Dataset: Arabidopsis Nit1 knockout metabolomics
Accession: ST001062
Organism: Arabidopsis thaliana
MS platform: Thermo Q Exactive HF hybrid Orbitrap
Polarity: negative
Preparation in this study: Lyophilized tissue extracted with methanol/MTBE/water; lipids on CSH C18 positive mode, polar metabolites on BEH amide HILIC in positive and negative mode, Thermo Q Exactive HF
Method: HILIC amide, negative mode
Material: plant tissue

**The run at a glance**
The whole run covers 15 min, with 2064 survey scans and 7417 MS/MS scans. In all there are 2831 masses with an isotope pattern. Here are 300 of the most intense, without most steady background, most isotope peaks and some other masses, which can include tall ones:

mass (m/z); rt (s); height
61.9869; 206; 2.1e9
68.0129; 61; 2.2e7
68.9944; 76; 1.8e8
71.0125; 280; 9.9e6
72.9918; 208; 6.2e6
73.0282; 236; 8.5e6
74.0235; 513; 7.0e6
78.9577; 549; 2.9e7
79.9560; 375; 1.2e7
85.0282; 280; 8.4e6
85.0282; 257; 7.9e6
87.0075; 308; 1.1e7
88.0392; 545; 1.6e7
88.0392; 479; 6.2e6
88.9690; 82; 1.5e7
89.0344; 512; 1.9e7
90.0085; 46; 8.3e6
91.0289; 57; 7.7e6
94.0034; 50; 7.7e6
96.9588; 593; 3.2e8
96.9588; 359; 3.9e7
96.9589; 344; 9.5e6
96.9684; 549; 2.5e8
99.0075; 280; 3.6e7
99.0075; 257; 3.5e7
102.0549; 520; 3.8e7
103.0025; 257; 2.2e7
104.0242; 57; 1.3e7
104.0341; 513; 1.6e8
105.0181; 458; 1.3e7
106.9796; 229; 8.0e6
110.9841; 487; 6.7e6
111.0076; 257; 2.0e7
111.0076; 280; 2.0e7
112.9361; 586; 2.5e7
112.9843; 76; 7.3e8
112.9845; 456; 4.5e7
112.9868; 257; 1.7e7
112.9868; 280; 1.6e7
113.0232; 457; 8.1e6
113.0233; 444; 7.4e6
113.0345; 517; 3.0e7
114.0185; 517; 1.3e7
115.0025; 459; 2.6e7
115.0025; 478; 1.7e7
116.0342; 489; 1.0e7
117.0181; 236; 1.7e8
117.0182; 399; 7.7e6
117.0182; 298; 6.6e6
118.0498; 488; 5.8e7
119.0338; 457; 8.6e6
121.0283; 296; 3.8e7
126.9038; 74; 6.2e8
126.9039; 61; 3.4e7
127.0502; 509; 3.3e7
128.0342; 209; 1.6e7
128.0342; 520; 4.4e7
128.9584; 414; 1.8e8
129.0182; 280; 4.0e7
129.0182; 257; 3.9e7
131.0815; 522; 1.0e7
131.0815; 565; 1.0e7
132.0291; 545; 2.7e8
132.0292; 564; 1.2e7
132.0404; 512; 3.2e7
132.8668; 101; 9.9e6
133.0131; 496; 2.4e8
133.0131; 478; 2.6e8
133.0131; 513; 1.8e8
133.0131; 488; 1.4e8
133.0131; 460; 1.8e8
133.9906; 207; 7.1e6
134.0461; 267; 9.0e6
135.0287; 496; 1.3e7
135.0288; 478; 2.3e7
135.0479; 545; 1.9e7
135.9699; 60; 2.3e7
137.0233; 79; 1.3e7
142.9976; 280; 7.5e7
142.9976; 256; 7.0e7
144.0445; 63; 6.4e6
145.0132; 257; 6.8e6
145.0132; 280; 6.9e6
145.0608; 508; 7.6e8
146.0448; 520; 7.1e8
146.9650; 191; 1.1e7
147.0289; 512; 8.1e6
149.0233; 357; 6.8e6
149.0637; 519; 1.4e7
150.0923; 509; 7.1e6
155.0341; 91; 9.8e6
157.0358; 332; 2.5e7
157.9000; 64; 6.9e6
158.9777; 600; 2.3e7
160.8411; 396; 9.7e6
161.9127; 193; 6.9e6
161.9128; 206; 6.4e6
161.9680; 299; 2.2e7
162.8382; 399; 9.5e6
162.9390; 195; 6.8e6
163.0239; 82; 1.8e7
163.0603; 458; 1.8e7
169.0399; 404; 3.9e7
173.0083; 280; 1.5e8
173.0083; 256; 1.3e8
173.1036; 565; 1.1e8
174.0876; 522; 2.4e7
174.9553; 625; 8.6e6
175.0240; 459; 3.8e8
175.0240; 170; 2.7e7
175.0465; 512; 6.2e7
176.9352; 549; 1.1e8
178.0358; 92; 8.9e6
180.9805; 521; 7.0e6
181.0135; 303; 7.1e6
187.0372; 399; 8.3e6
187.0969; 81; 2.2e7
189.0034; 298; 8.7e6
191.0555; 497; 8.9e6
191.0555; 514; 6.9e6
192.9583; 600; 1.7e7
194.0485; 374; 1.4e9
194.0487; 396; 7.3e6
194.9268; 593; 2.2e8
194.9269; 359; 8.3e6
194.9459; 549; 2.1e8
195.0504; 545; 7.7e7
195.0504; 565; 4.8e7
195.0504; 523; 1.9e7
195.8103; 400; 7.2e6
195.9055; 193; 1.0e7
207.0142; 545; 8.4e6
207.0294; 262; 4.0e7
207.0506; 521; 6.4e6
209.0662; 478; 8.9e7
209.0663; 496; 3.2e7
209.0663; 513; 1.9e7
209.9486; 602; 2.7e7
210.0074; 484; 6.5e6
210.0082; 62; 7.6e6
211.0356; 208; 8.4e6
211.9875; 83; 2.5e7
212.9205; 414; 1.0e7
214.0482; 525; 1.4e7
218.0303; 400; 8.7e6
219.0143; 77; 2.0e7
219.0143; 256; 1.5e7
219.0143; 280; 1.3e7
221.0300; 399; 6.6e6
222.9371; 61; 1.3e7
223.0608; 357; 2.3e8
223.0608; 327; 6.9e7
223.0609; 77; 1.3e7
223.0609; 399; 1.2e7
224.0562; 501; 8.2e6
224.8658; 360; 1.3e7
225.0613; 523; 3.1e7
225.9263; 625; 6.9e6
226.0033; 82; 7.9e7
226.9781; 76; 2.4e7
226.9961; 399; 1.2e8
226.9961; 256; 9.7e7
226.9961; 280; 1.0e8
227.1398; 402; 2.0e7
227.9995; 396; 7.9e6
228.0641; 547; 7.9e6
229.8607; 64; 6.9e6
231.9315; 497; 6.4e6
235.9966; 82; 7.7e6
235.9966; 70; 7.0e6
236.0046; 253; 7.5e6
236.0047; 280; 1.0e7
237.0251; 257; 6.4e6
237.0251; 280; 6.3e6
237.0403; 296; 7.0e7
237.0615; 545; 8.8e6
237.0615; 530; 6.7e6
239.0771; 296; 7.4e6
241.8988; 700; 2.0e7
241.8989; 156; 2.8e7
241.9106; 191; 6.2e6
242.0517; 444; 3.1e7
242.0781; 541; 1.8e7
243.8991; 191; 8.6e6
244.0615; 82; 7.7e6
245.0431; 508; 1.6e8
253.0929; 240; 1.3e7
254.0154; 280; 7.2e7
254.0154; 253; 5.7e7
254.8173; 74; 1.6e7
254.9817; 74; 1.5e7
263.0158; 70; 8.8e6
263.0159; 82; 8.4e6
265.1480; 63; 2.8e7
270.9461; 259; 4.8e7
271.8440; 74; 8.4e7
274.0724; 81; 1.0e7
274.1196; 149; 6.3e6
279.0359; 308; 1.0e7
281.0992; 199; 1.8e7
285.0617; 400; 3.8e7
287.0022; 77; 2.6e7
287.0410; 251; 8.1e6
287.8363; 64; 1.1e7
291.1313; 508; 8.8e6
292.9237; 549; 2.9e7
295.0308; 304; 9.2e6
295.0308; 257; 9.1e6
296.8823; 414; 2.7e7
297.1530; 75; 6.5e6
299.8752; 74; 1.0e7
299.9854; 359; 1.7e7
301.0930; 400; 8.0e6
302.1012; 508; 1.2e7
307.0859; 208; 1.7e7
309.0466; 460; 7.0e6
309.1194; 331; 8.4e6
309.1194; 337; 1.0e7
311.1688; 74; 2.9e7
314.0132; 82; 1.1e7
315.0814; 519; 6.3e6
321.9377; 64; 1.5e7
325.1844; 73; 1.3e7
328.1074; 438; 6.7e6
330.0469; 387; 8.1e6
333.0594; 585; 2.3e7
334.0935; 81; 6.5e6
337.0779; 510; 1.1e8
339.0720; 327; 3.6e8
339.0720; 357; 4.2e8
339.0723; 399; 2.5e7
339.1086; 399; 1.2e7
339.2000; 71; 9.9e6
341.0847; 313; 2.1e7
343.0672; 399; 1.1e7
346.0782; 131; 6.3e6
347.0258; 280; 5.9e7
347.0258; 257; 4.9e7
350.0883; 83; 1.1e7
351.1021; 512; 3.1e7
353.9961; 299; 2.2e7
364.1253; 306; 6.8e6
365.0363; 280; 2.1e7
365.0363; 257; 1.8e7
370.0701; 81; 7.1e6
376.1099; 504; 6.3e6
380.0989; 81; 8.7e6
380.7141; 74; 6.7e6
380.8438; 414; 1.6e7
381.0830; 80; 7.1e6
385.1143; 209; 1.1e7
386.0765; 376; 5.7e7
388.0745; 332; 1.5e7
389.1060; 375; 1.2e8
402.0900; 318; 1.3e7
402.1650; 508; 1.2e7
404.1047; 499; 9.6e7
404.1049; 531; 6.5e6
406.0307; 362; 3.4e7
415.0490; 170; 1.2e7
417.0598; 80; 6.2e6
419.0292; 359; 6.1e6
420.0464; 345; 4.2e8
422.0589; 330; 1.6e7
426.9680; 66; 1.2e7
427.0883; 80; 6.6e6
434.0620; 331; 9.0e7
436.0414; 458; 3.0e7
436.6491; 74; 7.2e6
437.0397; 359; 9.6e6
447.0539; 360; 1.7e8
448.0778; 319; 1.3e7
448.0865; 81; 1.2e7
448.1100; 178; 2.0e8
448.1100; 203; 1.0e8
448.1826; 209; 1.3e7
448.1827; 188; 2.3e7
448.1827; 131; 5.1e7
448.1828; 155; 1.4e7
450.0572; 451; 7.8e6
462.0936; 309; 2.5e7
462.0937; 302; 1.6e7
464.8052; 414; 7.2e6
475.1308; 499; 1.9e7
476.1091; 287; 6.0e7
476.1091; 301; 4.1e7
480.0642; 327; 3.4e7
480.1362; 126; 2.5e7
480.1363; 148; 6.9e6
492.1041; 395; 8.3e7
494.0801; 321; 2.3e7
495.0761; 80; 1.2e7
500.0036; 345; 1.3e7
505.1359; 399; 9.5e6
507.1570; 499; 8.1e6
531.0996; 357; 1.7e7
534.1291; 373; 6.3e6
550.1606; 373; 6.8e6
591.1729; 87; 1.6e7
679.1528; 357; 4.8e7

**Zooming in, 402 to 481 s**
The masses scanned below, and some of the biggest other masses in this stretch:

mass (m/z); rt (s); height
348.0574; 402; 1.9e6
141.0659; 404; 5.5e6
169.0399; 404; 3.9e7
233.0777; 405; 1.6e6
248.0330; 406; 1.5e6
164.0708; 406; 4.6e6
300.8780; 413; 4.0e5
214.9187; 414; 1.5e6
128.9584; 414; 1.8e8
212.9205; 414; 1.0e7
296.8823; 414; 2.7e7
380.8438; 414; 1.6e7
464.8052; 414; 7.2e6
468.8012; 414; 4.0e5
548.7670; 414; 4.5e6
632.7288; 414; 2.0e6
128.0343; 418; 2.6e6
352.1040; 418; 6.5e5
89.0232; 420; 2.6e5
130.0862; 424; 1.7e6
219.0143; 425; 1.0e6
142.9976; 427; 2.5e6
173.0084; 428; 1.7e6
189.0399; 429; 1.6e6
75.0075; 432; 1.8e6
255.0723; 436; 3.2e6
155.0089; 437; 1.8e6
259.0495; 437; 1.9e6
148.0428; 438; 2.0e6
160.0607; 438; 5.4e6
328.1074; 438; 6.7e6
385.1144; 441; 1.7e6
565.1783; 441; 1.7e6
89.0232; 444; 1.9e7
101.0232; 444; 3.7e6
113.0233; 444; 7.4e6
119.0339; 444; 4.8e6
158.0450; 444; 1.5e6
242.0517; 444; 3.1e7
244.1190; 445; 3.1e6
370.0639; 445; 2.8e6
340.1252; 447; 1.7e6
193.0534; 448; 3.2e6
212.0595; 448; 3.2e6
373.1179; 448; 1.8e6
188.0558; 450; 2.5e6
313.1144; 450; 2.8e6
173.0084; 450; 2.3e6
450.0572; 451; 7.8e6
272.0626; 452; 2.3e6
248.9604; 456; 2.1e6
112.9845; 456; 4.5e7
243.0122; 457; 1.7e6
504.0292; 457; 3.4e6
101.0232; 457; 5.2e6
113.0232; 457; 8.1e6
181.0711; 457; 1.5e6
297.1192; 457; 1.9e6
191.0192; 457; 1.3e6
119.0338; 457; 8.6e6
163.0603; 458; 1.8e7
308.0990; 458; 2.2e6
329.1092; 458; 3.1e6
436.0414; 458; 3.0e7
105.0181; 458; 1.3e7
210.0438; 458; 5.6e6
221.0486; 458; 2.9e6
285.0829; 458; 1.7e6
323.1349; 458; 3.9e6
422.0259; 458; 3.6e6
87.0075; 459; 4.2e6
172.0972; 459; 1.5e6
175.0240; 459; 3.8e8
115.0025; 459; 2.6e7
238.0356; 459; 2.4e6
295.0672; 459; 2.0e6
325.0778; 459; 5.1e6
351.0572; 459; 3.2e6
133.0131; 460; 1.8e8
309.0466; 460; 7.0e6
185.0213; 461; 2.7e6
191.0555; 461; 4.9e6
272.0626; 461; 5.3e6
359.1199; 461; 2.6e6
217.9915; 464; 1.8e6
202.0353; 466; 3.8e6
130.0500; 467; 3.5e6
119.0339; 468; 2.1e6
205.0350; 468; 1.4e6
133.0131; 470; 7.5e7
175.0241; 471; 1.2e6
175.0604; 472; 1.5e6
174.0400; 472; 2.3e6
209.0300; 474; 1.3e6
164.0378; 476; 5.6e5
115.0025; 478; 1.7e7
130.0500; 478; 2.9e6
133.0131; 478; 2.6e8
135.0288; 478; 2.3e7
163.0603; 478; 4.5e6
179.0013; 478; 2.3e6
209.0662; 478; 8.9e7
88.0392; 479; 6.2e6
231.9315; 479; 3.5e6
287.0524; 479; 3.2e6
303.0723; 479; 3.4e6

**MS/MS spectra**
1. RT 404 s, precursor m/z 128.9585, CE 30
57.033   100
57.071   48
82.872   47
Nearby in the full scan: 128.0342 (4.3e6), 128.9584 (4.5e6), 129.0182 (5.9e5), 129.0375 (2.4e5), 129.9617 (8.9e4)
Ion formula probably C3HN2S2-.

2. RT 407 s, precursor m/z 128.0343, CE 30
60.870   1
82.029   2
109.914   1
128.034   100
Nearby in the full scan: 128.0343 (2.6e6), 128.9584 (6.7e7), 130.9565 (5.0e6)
Composition C5H6NO3-; not identified further. A better scan would help confirm this.

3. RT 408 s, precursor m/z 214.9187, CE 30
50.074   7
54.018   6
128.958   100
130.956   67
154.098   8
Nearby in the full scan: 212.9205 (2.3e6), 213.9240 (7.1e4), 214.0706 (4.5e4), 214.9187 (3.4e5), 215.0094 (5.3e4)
Reads as inorganic or metal-containing ion. Estimated probability 0.65.

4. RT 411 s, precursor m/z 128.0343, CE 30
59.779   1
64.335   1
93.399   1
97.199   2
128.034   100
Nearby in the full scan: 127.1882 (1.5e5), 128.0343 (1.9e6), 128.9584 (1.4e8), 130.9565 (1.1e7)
Composition C5H6NO3-; not identified further. A better scan would help confirm this.

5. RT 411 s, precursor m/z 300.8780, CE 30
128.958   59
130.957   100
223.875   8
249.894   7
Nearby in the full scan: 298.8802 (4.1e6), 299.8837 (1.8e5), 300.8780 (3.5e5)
Reads as inorganic or metal-containing ion. Estimated probability 0.65.

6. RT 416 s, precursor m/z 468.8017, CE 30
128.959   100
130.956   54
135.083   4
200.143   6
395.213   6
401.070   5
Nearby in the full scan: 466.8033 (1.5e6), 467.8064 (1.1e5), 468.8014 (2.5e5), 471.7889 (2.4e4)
Reads as inorganic or metal-containing ion. Estimated probability 0.65.

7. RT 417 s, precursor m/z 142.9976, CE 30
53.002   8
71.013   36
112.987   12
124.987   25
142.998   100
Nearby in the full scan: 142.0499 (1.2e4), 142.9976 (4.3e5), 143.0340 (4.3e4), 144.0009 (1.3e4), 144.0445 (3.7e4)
Composition C5H3O5-; not identified further. Estimated probability 0.91.
Peak formulas, by exact mass:
  53.002 = C3HO- (loss of C2H2O4)
  71.013 = C3H3O2- (loss of C2O3)
  112.987 = C4HO4- (loss of CH2O)
  142.998 = C5H3O5- (precursor)

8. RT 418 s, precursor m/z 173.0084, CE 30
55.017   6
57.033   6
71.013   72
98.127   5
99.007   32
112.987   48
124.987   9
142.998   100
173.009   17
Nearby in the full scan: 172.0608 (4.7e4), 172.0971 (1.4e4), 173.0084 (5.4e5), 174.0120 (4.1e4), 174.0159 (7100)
C6H6O6, seen as [M-H]-. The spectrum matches Dehydroascorbic acid, O=C1OC(C(O)CO)C(=O)C1=O (MSI level 2). (Organoheterocyclic compounds / Lactones).
Peak formulas, by exact mass:
  55.017 = C3H3O- (loss of C3H2O5)
  57.033 = C3H5O- (loss of C3O5)
  71.013 = C3H3O2- (loss of C3H2O4)
  99.007 = C4H3O3- (loss of C2H2O3)
  112.987 = C4HO4- from *C1OC(=O)C(=O)C1=O
  142.998 = C5H3O5- (loss of CH2O)
  173.009 = C6H5O6- (precursor)

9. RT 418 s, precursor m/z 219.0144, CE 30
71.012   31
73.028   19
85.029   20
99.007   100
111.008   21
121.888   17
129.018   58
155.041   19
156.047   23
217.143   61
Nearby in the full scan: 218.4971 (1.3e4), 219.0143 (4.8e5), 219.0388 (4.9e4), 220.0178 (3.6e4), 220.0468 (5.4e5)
Composition C7H7O8-; not identified further. Estimated probability 0.99.
Peak formulas, by exact mass:
  71.012 = C3H3O2- (loss of C4H4O6)
  73.028 = C3H5O2- (loss of C4H2O6)
  85.029 = C4H5O2- (loss of C3H2O6)
  99.007 = C4H3O3- (loss of C3H4O5)
  111.008 = C5H3O3- (loss of C2H4O5)
  129.018 = C5H5O4- (loss of C2H2O4)

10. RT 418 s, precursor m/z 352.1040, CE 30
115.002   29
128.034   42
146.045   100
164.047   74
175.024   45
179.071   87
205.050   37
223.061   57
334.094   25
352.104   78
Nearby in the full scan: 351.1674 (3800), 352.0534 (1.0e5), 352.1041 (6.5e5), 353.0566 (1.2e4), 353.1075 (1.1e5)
Formula candidates: C16H18NO8-, score 0.89. Top candidate: [M-H]- of C16H19NO8. Under C16H18NO8-: fragments: 205.050 C11H9O4-, 179.071 C10H11O3-, 175.024 C6H7O6-, 146.045 C5H8NO4-, 128.034 C5H6NO3-, 115.002 C4H3O4-.

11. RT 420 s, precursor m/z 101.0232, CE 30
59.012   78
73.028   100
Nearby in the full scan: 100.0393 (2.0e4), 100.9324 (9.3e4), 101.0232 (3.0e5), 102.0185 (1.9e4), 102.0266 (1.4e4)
Composition C4H5O3-; not identified further. Estimated probability 0.91.
Peak formulas, by exact mass:
  59.012 = C2H3O2- (loss of C2H2O)
  73.028 = C3H5O2- (loss of CO)

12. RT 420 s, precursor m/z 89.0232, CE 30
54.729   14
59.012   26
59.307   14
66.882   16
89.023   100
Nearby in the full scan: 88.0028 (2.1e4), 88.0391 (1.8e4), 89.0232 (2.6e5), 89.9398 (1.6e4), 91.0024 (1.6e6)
Ion C3H5O3-, likely [M-H]- of C3H6O3; structure open.

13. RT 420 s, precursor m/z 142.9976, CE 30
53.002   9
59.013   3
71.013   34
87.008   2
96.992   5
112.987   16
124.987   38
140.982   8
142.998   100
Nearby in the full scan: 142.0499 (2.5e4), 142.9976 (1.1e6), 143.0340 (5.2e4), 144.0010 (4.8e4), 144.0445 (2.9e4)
Composition C5H3O5-; not identified further. Estimated probability 1.00.
Peak formulas, by exact mass:
  53.002 = C3HO- (loss of C2H2O4)
  59.013 = C2H3O2- (loss of C3O3)
  71.013 = C3H3O2- (loss of C2O3)
  87.008 = C3H3O3- (loss of C2O2)
  96.992 = C4HO3- (loss of CH2O2)
  112.987 = C4HO4- (loss of CH2O)
  142.998 = C5H3O5- (precursor)

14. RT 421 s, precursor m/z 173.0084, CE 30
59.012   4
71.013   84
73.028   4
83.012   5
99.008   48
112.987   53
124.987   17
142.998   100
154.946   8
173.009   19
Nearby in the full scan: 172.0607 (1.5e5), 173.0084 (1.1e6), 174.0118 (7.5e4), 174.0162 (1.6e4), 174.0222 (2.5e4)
[M-H]- of Dehydroascorbic acid (C6H6O6); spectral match. O=C1OC(C(O)CO)C(=O)C1=O. Compound class: Organoheterocyclic compounds > Lactones.
Peak formulas, by exact mass:
  59.012 = C2H3O2- acetate or sugar cross-ring ion
  71.013 = C3H3O2- (loss of C3H2O4)
  73.028 = C3H5O2- (loss of C3O4)
  83.012 = C4H3O2- (loss of C2H2O4)
  99.008 = C4H3O3- (loss of C2H2O3)
  112.987 = C4HO4- from *C1OC(=O)C(=O)C1=O
  142.998 = C5H3O5- (loss of CH2O)
  173.009 = C6H5O6- (precursor)

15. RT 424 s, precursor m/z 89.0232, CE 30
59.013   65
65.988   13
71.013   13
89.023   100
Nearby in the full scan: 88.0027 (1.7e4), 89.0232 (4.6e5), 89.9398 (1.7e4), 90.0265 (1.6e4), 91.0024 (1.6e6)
Ion C3H5O3-, likely [M-H]- of C3H6O3; structure open. Estimated probability 0.74.
Peak formulas, by exact mass:
  59.013 = C2H3O2- (loss of CH2O)
  71.013 = C3H3O2- (loss of H2O)
  89.023 = C3H5O3- (precursor)
Structure candidates for C3H6O3 [M-H]-, most likely first:
  cyclopropane-1,1,2-triol, OC1CC1(O)O, p=0.05
  Dihydroxyacetone, O=C(CO)CO, p=0.05
  3-hydroxypropionic acid, O=C(O)CCO, p=0.03
  not listed, p=0.87

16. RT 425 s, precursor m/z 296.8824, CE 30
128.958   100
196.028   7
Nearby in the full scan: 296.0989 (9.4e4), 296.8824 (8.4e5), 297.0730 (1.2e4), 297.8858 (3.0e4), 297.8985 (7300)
Reads as inorganic or metal-containing ion. Estimated probability 0.65.

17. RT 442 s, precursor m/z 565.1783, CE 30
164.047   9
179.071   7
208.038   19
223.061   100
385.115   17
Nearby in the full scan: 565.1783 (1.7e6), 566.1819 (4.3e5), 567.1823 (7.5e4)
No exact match. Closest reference: Sibiricose A6, COc1cc(C=CC(=O)OC2C(O)C(CO)OC2(CO)OC2OC(CO)C(O)C(O)C2O)cc(OC)c1O ([M-H]- 547.1668), shifted by +18.0106 (+H2O). That gives C23H33O16-. Likely change: water added: a hydrated form, or a less dehydrated ion of the same compound. Treat the relationship as a lead only.
Peak formulas, by exact mass:
  223.061 = C11H11O5-

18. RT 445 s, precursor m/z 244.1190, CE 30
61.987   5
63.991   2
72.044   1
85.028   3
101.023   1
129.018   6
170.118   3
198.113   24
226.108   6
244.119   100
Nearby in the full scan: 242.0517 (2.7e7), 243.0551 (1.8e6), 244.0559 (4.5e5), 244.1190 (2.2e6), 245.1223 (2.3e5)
Composition C11H18NO5-; not identified further. Estimated probability 0.99.
Peak formulas, by exact mass:
  72.044 = C3H6NO- (loss of C8H12O4)
  85.028 = C4H5O2- (loss of C7H13NO3)
  101.023 = C4H5O3- (loss of C7H13NO2)
  129.018 = C5H5O4- (loss of C6H13NO)
  170.118 = C9H16NO2- (loss of C2H2O3)
  198.113 = C10H16NO3- (loss of CH2O2)
  226.108 = C11H16NO4- (loss of H2O)
  244.119 = C11H18NO5- (precursor)

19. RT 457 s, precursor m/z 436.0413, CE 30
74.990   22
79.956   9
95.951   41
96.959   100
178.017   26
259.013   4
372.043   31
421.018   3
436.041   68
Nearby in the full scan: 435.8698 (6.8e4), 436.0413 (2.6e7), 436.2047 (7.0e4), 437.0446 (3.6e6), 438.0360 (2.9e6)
[M-H]-, C12H23NO10S3, CS(=O)CCCCC(=NOS(=O)(=O)O)SC1OC(CO)C(O)C(O)C1O, Glucoraphanin [level 2]. Class: Organooxygen compounds.
Peak formulas, by exact mass:
  74.990 = C2H3OS-
  96.959 = HO4S- hydrogen sulfate
  178.017 = C5H8NO4S-
  436.041 = C12H22NO10S3- (precursor)

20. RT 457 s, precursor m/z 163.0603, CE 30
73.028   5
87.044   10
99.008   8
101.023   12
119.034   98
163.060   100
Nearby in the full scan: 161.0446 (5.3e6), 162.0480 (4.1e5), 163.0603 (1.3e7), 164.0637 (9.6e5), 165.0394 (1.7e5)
Ion formula probably C6H11O5-. Estimated probability 0.83.
Peak formulas, by exact mass:
  73.028 = C3H5O2- (loss of C3H6O3)
  87.044 = C4H7O2- (loss of C2H4O3)
  99.008 = C4H3O3-
  101.023 = C4H5O3- (loss of C2H6O2)
  119.034 = C4H7O4- (loss of C2H4O)
  163.060 = C6H11O5- (precursor)

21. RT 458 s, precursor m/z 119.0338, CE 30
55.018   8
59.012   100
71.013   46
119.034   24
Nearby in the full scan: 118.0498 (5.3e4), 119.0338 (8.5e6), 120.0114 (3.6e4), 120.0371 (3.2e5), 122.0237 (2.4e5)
Comes out with scan 20, whose fragments include this mass, so it may be a piece formed before the scan. From this scan alone: Composition C4H7O4-; not identified further. Estimated probability 0.92.
Peak formulas, by exact mass:
  55.018 = C3H3O- (loss of CH2O2 + H2O)
  59.012 = C2H3O2- (loss of C2H4O2)
  71.013 = C3H3O2- (loss of CH4O2)
  119.034 = C4H7O4- (precursor)

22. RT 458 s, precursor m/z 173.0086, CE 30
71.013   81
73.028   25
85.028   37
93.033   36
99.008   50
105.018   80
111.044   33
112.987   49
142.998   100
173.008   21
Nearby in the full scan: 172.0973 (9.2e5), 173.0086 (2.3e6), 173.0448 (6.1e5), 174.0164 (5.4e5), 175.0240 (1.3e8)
Composition C6H5O6-; not identified further. Estimated probability 0.92.
Peak formulas, by exact mass:
  71.013 = C3H3O2- (loss of C3H2O4)
  73.028 = C3H5O2- (loss of C3O4)
  85.028 = C4H5O2- (loss of C2O4)
  99.008 = C4H3O3- (loss of C2H2O3)
  112.987 = C4HO4- (loss of C2H4O2)
  142.998 = C5H3O5- (loss of CH2O)
  173.008 = C6H5O6- (precursor)

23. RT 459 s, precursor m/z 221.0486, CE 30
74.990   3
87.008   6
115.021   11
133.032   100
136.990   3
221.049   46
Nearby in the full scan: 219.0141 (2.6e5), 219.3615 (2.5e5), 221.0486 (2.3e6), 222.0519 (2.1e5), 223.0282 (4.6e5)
Ion formula probably C8H13O5S-. Estimated probability 0.64.
Peak formulas, by exact mass:
  87.008 = C3H3O3- (loss of C5H10O2S)
  115.021 = C5H7OS- (loss of C3H6O4)
  133.032 = C5H9O2S- (loss of C3H4O3)
  221.049 = C8H13O5S- (precursor)

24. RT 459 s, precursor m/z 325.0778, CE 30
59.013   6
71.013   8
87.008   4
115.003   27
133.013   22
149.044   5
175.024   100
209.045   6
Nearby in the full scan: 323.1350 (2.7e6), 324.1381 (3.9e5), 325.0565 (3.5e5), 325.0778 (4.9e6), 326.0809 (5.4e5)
Ion C11H17O11-, likely [M-H]- of C11H18O11; structure open. Estimated probability 0.93.
Peak formulas, by exact mass:
  59.013 = C2H3O2-
  71.013 = C3H3O2-
  87.008 = C3H3O3-
  115.003 = C4H3O4-
  133.013 = C4H5O5- (loss of C7H12O6)
  149.044 = C5H9O5- (loss of C6H8O6)
  175.024 = C6H7O6- (loss of C5H10O5)
  209.045 = C10H9O5-
Structure candidates for C11H18O11 [M-H]-, most likely first:
  O=CC(O)C(O)C(O)C(O)C(=O)OC(C=O)C(O)C(O)CO, p=0.13
  not listed, p=0.87

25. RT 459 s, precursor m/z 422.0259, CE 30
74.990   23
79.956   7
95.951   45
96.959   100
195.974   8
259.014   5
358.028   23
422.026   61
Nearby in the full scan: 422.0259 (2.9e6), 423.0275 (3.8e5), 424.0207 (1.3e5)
Glucoiberin, C11H21NO10S3, [M-H]-, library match (level 2). SMILES CS(=O)CCCC(=NOS(=O)(=O)O)SC1OC(CO)C(O)C(O)C1O Isomers are not excluded. Belongs to Organic oxygen compounds > Organooxygen compounds.
Peak formulas, by exact mass:
  74.990 = C2H3OS-
  96.959 = HO4S- hydrogen sulfate
  195.974 = C4H6NO4S2-
  422.026 = C11H20NO10S3- (precursor)

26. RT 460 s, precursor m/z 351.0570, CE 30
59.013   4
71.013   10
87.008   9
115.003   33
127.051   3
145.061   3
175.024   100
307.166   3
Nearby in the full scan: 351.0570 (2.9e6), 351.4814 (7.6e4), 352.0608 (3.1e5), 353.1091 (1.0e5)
Composition C12H15O12-; not identified further. Estimated probability 1.00. Likely class: Dihydrofurans.
Peak formulas, by exact mass:
  59.013 = C2H3O2-
  71.013 = C3H3O2-
  87.008 = C3H3O3-
  115.003 = C4H3O4-
  175.024 = C6H7O6- (loss of C6H8O6)

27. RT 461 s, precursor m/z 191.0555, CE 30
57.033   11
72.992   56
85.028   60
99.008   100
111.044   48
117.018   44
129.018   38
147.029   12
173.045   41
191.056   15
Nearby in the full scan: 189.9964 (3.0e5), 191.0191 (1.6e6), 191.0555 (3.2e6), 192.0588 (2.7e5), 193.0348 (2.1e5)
Composition C7H11O6-; not identified further. Estimated probability 1.00.
Peak formulas, by exact mass:
  57.033 = C3H5O- (loss of C4H6O5)
  72.992 = C2HO3- (loss of C5H10O3)
  85.028 = C4H5O2- (loss of C3H6O4)
  99.008 = C4H3O3- (loss of C3H8O3)
  111.044 = C6H7O2- (loss of CH4O4)
  117.018 = C4H5O4- (loss of C3H6O2)
  129.018 = C5H5O4- (loss of C2H6O2)
  147.029 = C5H7O5- (loss of C2H4O)
  173.045 = C7H9O5- (loss of H2O)
  191.056 = C7H11O6- (precursor)

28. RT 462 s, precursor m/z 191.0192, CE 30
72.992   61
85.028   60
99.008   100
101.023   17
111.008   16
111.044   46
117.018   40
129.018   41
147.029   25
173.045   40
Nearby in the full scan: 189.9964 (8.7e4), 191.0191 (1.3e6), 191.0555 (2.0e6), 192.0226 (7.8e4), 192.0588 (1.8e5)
Composition C6H7O7-; not identified further. Estimated probability 0.99.
Peak formulas, by exact mass:
  72.992 = C2HO3- (loss of C4H6O4)
  85.028 = C4H5O2- (loss of C2H2O5)
  99.008 = C4H3O3- (loss of C2H4O4)
  101.023 = C4H5O3- (loss of C2H2O4)
  111.008 = C5H3O3- (loss of CH4O4)
  117.018 = C4H5O4- (loss of C2H2O3)
  129.018 = C5H5O4- (loss of CH2O3)
  147.029 = C5H7O5- (loss of CO2)

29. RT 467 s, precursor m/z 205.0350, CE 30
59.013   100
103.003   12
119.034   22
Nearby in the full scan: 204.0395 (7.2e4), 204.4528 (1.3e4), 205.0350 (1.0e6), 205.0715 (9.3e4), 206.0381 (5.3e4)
Composition C7H9O7-; not identified further. Estimated probability 0.94.
Peak formulas, by exact mass:
  59.013 = C2H3O2- (loss of C5H6O5)
  103.003 = C3H3O4- (loss of C4H6O3)
  119.034 = C4H7O4- (loss of C3H2O3)

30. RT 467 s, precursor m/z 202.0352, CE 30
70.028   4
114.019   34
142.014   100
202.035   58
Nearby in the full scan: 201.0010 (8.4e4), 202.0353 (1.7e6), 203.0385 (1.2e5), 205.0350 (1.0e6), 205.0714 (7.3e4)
Ion formula probably C7H8NO6-. Estimated probability 0.73.
Peak formulas, by exact mass:
  114.019 = C4H4NO3- (loss of C3H4O3)
  142.014 = C5H4NO4- (loss of C2H4O2)
  202.035 = C7H8NO6- (precursor)

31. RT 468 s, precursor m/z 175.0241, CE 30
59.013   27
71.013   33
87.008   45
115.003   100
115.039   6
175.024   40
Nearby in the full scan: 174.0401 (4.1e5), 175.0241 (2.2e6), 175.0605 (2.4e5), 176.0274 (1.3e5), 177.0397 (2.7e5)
Neutral formula C6H8O6 ([M-H]-); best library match Ascorbic acid, SMILES O=C1OC(C(O)CO)C(O)=C1O. Could also be OCC(O)c1oc(O)c(O)c1O. (Organoheterocyclic compounds / Dihydrofurans).
Peak formulas, by exact mass:
  59.013 = C2H3O2- (loss of C4H4O4)
  71.013 = C3H3O2- (loss of C3H4O4)
  87.008 = C3H3O3- (loss of C3H4O3)
  115.003 = C4H3O4- (loss of C2H4O2)
  175.024 = C6H7O6- (precursor)

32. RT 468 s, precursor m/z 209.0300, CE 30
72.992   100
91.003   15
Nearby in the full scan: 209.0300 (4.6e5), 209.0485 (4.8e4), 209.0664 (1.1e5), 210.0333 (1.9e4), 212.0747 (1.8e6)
Composition C6H9O8-; not identified further. Estimated probability 0.94.
Peak formulas, by exact mass:
  72.992 = C2HO3- (loss of C4H8O5)
  91.003 = C2H3O4- (loss of C4H6O4)

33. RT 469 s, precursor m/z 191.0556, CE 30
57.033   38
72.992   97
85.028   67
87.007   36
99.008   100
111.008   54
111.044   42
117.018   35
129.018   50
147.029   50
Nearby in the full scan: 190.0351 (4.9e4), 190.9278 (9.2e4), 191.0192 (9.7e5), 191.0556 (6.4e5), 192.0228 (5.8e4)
Composition C7H11O6-; not identified further. Estimated probability 1.00.
Peak formulas, by exact mass:
  57.033 = C3H5O- (loss of C4H6O5)
  72.992 = C2HO3- (loss of C5H10O3)
  85.028 = C4H5O2- (loss of C3H6O4)
  87.007 = C3H3O3- (loss of C4H8O3)
  99.008 = C4H3O3- (loss of C3H8O3)
  111.008 = C5H3O3-
  111.044 = C6H7O2- (loss of CH4O4)
  117.018 = C4H5O4- (loss of C3H6O2)
  129.018 = C5H5O4- (loss of C2H6O2)
  147.029 = C5H7O5- (loss of C2H4O)

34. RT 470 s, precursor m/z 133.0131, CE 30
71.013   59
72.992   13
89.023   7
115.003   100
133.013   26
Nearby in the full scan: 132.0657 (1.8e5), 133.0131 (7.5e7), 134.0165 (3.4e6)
Composition C4H5O5-; not identified further. Estimated probability 0.92.
Peak formulas, by exact mass:
  71.013 = C3H3O2- (loss of CH2O3)
  72.992 = C2HO3- (loss of C2H4O2)
  89.023 = C3H5O3- (loss of CO2)
  115.003 = C4H3O4- (loss of H2O)
  133.013 = C4H5O5- (precursor)

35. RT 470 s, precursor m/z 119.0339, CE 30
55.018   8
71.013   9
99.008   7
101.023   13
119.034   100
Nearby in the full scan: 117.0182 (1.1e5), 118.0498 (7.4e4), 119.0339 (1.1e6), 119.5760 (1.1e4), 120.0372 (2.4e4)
Composition C4H7O4-; not identified further. Estimated probability 0.92.
Peak formulas, by exact mass:
  55.018 = C3H3O- (loss of CH2O2 + H2O)
  71.013 = C3H3O2- (loss of CH4O2)
  101.023 = C4H5O3- (loss of H2O)
  119.034 = C4H7O4- (precursor)

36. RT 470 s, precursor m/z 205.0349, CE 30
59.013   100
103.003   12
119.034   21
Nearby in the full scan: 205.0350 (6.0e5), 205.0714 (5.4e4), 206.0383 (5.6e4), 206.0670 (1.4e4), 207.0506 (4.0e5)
Ion C7H9O7-, likely [M-H]- of C7H10O7; structure open. Estimated probability 0.94.
Peak formulas, by exact mass:
  59.013 = C2H3O2- (loss of C5H6O5)
  103.003 = C3H3O4- (loss of C4H6O3)
  119.034 = C4H7O4- (loss of C3H2O3)

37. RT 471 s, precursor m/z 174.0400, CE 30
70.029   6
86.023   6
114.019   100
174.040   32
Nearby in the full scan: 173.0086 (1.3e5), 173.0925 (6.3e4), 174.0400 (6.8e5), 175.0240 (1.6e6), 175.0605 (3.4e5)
Composition C6H8NO5-; not identified further. Estimated probability 0.99.
Peak formulas, by exact mass:
  70.029 = C3H4NO- (loss of C3H4O4)
  86.023 = C3H4NO2- (loss of C3H4O3)
  114.019 = C4H4NO3- (loss of C2H4O2)
  174.040 = C6H8NO5- (precursor)

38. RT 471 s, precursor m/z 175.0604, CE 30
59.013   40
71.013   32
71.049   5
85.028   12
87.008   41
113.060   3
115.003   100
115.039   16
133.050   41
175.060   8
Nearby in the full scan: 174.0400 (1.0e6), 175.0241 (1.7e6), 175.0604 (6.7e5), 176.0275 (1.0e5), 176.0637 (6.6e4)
Composition C7H11O5-; not identified further. Estimated probability 0.91.
Peak formulas, by exact mass:
  59.013 = C2H3O2- (loss of C5H8O3)
  71.013 = C3H3O2- (loss of C4H8O3)
  71.049 = C4H7O- (loss of C3H4O4)
  85.028 = C4H5O2- (loss of C3H6O3)
  87.008 = C3H3O3- (loss of C4H8O2)
  115.003 = C4H3O4- (loss of C3H8O)
  115.039 = C5H7O3- (loss of C2H4O2)
  133.050 = C5H9O4- (loss of C2H2O)
  175.060 = C7H11O5- (precursor)

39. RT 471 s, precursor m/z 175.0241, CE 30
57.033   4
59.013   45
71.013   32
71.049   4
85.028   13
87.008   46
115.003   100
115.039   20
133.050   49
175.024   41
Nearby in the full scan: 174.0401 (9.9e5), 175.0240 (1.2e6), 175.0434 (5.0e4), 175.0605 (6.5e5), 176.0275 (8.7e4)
Composition C6H7O6-; not identified further. Estimated probability 1.00. Likely class: Dihydrofurans.
Peak formulas, by exact mass:
  59.013 = C2H3O2- (loss of C4H4O4)
  71.013 = C3H3O2- (loss of C3H4O4)
  85.028 = C4H5O2- (loss of C2H2O4)
  87.008 = C3H3O3- (loss of C3H4O3)
  115.003 = C4H3O4- (loss of C2H4O2)
  175.024 = C6H7O6- (precursor)

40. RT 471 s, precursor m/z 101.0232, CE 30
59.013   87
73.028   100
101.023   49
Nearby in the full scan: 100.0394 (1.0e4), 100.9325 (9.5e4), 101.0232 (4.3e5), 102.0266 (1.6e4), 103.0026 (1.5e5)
Composition C4H5O3-; not identified further. Estimated probability 0.91.
Peak formulas, by exact mass:
  59.013 = C2H3O2- (loss of C2H2O)
  73.028 = C3H5O2- (loss of CO)
  101.023 = C4H5O3- (precursor)

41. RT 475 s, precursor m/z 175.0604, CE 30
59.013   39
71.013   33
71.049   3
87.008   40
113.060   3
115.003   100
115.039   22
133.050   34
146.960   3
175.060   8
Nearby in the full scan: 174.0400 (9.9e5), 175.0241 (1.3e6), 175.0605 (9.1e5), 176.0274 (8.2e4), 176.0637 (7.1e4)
Composition C7H11O5-; not identified further. Estimated probability 0.91.
Peak formulas, by exact mass:
  59.013 = C2H3O2- (loss of C5H8O3)
  71.013 = C3H3O2- (loss of C4H8O3)
  87.008 = C3H3O3- (loss of C4H8O2)
  115.003 = C4H3O4- (loss of C3H8O)
  115.039 = C5H7O3- (loss of C2H4O2)
  133.050 = C5H9O4- (loss of C2H2O)
  175.060 = C7H11O5- (precursor)

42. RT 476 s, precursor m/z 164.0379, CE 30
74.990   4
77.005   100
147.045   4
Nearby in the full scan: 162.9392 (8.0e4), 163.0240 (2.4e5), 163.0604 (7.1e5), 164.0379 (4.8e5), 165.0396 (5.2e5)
No confident match or formula.

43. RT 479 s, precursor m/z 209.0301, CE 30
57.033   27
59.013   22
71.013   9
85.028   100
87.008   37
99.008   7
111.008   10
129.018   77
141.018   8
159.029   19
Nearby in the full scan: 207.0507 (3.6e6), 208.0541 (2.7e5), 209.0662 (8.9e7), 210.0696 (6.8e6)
Composition C6H9O8-; not identified further. Estimated probability 1.00.
Peak formulas, by exact mass:
  57.033 = C3H5O- (loss of C3H4O7)
  59.013 = C2H3O2- (loss of C4H6O6)
  71.013 = C3H3O2- (loss of C3H6O6)
  85.028 = C4H5O2- (loss of C2H4O6)
  87.008 = C3H3O3- (loss of C3H6O5)
  99.008 = C4H3O3- (loss of C2H6O5)
  111.008 = C5H3O3-
  129.018 = C5H5O4- (loss of CH4O4)

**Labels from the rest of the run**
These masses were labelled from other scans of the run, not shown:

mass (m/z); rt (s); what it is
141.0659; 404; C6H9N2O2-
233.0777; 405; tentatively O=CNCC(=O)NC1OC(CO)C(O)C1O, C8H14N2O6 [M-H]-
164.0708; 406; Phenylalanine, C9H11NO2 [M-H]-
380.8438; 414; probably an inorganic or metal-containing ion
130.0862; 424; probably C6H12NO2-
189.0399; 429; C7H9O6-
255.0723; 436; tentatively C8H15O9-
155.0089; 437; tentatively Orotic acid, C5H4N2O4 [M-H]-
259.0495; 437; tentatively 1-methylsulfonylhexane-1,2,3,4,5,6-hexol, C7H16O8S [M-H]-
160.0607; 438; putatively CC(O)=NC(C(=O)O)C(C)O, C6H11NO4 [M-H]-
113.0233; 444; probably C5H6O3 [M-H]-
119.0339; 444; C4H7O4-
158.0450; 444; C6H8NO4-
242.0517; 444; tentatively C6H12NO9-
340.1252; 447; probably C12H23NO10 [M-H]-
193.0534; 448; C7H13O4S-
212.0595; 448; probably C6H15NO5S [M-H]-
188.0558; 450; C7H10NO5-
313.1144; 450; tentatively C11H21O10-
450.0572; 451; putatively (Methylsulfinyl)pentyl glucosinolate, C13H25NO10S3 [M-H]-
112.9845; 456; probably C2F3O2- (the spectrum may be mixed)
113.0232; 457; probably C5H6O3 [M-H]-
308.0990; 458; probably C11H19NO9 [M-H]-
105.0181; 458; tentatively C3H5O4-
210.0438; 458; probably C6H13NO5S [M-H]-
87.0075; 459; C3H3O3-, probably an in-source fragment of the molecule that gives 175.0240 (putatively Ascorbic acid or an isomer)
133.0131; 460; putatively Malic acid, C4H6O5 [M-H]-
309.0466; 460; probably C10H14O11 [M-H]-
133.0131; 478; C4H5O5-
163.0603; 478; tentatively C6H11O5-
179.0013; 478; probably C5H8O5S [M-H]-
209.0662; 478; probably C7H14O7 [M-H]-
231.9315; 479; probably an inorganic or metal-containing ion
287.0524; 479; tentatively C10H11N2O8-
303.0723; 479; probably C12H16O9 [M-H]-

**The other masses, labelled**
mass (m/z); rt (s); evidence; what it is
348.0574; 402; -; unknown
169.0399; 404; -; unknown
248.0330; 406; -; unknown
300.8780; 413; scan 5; probably an inorganic or metal-containing ion
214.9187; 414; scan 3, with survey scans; probably an isotope peak of 212.9205
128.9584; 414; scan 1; tentatively C3HN2S2-
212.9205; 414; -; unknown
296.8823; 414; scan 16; probably an inorganic or metal-containing ion
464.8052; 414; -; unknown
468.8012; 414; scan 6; probably an inorganic or metal-containing ion
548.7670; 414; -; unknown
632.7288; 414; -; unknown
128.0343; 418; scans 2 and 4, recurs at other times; probably C5H6NO3- (perhaps background, or a peak's tail)
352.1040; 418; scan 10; unknown
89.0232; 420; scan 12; probably C3H6O3 [M-H]-
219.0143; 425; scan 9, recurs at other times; C7H7O8- (perhaps background, or a peak's tail)
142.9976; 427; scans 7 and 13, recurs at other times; C5H3O5- (perhaps background, or a peak's tail)
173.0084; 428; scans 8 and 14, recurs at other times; putatively Dehydroascorbic acid, C6H6O6 [M-H]- (perhaps background, or a peak's tail)
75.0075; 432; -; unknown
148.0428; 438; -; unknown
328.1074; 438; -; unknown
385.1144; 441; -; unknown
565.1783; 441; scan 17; C23H33O16-
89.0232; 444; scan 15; probably C3H6O3 [M-H]-
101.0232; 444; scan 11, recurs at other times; C4H5O3- (perhaps background, or a peak's tail)
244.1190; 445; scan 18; C11H18NO5-
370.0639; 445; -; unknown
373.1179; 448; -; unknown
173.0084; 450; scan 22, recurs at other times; C6H5O6- (perhaps background, or a peak's tail)
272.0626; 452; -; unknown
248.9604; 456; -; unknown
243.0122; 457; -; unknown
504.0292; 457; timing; probably [M-H+HCOONa]- of the molecule that gives 436.0414 (putatively Glucoraphanin)
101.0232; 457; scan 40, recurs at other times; C4H5O3- (perhaps background, or a peak's tail)
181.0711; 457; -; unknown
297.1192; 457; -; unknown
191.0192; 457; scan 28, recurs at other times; C6H7O7- (perhaps background, or a peak's tail)
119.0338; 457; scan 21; C4H7O4-
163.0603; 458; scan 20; tentatively C6H11O5-
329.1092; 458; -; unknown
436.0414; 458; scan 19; putatively Glucoraphanin, C12H23NO10S3 [M-H]-
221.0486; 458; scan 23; tentatively C8H13O5S-
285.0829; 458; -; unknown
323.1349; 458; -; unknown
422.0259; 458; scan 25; putatively Glucoiberin, C11H21NO10S3 [M-H]-
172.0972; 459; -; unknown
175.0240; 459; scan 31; putatively Ascorbic acid or an isomer, C6H8O6 [M-H]-
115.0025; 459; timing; probably an in-source fragment of the molecule that gives 175.0240 (putatively Ascorbic acid or an isomer)
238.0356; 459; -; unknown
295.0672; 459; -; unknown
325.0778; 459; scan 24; probably C11H18O11 [M-H]-
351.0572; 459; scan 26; C12H15O12-
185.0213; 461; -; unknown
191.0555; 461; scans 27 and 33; C7H11O6-
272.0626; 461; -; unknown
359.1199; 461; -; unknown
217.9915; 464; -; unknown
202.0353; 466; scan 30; tentatively C7H8NO6-
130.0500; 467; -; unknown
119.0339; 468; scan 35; C4H7O4-
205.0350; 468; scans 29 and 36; probably C7H10O7 [M-H]-
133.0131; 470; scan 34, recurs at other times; C4H5O5- (perhaps background, or a peak's tail)
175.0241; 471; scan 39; C6H7O6-
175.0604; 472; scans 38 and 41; C7H11O5-
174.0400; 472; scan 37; C6H8NO5-
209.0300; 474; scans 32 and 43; C6H9O8-
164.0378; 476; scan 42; unknown
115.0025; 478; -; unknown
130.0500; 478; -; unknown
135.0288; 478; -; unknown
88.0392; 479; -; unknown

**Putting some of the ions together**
- At 458 s, 2 masses probably come from one molecule, putatively Glucoraphanin (C12H23NO10S3): 436.0414 [M-H]- and 504.0292 [M-H+HCOONa]-.
- At 459 s, 3 masses probably come from one molecule, putatively Ascorbic acid or an isomer (C6H8O6): 175.0240 [M-H]-, 87.0075 fragment and 115.0025 fragment.